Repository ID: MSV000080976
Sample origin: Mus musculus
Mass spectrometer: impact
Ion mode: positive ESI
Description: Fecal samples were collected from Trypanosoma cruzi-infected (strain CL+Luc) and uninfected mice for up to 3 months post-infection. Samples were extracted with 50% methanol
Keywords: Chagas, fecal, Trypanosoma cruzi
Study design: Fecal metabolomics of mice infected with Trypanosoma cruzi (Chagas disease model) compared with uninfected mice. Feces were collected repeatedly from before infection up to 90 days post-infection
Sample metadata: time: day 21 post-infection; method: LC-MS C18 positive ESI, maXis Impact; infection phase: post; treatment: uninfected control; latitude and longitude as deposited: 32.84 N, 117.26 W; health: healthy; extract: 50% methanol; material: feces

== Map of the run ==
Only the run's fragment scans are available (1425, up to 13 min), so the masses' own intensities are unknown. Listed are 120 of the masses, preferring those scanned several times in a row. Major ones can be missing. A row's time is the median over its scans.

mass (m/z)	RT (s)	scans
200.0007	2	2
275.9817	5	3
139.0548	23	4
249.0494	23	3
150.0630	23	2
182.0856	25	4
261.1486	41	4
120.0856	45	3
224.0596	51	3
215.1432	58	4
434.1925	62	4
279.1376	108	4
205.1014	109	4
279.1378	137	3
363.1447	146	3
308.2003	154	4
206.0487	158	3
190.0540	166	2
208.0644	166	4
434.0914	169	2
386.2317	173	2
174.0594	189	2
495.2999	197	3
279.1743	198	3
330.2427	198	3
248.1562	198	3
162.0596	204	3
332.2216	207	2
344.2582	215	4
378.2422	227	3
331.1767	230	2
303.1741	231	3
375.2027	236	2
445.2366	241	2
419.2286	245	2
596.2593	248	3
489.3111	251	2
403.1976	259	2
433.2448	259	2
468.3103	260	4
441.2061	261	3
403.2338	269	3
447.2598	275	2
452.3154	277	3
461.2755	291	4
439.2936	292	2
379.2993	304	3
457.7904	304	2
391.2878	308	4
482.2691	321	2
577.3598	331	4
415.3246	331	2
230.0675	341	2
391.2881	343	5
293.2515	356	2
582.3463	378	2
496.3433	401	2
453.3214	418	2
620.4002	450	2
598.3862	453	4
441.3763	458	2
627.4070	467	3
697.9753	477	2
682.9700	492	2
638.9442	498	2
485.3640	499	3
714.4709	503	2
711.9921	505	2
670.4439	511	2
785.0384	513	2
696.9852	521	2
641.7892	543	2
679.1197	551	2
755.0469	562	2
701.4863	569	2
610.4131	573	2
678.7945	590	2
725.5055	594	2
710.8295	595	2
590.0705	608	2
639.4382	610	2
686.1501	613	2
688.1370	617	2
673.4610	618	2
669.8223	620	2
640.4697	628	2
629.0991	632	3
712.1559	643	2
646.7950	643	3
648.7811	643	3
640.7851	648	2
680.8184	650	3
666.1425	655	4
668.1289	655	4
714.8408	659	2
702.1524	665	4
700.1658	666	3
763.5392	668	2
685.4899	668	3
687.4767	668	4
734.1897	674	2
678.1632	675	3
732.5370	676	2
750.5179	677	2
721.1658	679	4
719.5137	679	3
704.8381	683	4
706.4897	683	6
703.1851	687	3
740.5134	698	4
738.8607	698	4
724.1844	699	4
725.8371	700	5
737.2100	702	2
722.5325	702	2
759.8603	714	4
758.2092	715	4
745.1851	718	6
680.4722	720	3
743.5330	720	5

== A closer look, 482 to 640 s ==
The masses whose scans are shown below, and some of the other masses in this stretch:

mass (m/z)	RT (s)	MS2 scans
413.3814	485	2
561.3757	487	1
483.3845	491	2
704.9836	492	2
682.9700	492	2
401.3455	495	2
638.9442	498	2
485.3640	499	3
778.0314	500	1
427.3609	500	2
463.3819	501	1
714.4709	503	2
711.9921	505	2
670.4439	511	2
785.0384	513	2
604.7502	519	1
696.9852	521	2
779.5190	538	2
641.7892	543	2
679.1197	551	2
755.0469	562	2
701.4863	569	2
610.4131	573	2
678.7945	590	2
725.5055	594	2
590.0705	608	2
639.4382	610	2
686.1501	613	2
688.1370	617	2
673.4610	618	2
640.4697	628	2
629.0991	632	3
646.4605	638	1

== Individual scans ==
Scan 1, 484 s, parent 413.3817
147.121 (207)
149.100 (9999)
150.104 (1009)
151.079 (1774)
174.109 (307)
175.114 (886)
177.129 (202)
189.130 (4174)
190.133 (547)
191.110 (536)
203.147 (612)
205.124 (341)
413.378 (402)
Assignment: Tentative composition C29H49O+. A better scan would help confirm this. Much of the strong signal is not assigned to this ion.

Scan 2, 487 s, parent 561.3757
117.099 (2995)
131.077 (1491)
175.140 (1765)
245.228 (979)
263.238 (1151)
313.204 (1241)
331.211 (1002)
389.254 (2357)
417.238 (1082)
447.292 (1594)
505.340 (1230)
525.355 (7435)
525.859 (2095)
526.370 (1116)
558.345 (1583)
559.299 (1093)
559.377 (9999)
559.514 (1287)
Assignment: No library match. No formula scored well. Neutral losses: 2 H2O to 525.355.

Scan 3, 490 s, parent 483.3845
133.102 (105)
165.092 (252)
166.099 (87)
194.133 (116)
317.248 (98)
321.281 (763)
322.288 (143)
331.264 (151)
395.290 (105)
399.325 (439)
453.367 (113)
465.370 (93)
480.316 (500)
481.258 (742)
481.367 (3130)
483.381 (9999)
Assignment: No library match. Candidate ion formulas, none certain: C27H51N2O5+, score 0.43.

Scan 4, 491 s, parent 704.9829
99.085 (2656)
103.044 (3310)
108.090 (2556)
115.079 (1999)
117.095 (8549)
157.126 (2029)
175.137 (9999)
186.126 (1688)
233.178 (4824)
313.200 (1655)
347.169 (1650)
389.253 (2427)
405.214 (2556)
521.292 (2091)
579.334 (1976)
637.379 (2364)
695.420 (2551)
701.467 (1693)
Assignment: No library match. Candidate ion formulas, none certain: C18H21BrF2KN4O16+, score 1.00. Top candidate: [M+K]+ of C18H21BrF2N4O16.

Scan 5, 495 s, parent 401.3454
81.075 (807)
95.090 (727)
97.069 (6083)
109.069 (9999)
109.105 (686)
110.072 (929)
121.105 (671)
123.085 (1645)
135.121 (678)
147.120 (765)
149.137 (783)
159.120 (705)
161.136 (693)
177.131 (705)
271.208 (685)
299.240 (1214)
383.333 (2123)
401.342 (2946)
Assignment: Ion C27H45O2+, likely [M+H]+ of C27H44O2; structure open. Much of the strong signal is not assigned to this ion.

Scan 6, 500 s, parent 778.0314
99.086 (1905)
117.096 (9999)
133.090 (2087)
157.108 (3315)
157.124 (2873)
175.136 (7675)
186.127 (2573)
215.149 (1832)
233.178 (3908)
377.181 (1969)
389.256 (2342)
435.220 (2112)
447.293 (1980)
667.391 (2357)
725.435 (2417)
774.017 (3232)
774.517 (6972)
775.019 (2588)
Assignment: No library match. No formula scored well.

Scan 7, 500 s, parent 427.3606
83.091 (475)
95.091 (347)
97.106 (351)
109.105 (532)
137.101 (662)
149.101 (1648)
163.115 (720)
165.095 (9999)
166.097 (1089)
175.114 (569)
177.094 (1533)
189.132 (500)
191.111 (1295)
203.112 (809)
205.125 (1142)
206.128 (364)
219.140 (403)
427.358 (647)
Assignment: Composition C29H47O2+; not identified further. A better scan would help confirm this. Much of the strong signal is not assigned to this ion.

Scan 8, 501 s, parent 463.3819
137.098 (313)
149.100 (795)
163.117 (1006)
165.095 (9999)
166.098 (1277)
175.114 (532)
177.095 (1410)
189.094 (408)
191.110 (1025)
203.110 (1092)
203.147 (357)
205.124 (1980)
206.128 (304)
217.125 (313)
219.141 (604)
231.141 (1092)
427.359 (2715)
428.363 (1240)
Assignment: Tentative composition C29H51O4+. Another ion of the same compound would help confirm this. Much of the strong signal is not assigned to this ion.

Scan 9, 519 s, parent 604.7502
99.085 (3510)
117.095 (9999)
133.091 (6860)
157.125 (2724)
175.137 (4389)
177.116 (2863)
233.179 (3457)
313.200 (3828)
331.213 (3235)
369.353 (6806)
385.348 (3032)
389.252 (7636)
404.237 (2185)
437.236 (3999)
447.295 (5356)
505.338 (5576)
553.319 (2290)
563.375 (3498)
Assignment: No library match. No formula scored well.

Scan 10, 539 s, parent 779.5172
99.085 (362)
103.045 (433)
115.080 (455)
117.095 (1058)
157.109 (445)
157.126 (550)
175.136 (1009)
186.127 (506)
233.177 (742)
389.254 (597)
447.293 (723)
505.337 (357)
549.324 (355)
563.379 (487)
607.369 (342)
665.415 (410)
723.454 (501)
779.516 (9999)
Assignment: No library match. No formula scored well. Neutral losses: C4H8 to 723.454.

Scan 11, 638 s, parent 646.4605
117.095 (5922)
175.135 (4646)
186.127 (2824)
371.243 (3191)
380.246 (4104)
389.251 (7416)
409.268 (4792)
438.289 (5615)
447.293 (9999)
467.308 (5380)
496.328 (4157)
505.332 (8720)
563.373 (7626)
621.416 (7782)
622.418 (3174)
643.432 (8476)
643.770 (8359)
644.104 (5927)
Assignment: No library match. No formula scored well.

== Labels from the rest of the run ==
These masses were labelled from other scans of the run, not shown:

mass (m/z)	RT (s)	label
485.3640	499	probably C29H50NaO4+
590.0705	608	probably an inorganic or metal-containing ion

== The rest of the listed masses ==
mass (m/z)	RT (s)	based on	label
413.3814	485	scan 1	tentatively C29H49O+ (the spectrum may be mixed)
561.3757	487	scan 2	unlabelled
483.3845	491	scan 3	unlabelled
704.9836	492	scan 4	unlabelled
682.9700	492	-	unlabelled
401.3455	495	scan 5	probably C27H44O2 [M+H]+ (the spectrum may be mixed)
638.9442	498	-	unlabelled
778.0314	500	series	probably a PEG-type polymer or detergent, one of a series with steps of C2H4O
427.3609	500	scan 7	probably C29H47O2+ (the spectrum may be mixed)
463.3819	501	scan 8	tentatively C29H51O4+ (the spectrum may be mixed)
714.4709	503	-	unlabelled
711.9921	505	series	probably a PEG-type polymer or detergent, one of a series with steps of C2H4O
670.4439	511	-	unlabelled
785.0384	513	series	probably a PEG-type polymer or detergent, one of a series with steps of C2H4O
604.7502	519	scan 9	unlabelled
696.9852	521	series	probably a PEG-type polymer or detergent, one of a series with steps of C2H4O
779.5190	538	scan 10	unlabelled
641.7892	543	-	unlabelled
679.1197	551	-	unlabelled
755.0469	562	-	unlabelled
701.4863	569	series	probably a PEG-type polymer or detergent, one of a series with steps of C2H4O
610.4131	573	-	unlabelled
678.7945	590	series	probably a PEG-type polymer or detergent, one of a series with steps of C2H4O
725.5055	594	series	probably a PEG-type polymer or detergent, one of a series with steps of C2H4O
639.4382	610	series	probably a PEG-type polymer or detergent, one of a series with steps of C2H4O
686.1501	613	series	probably a PEG-type polymer or detergent, one of a series with steps of C2H4O
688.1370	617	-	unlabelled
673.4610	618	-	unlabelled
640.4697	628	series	probably a PEG-type polymer or detergent, one of a series with steps of C2H4O
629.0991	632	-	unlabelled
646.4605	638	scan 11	unlabelled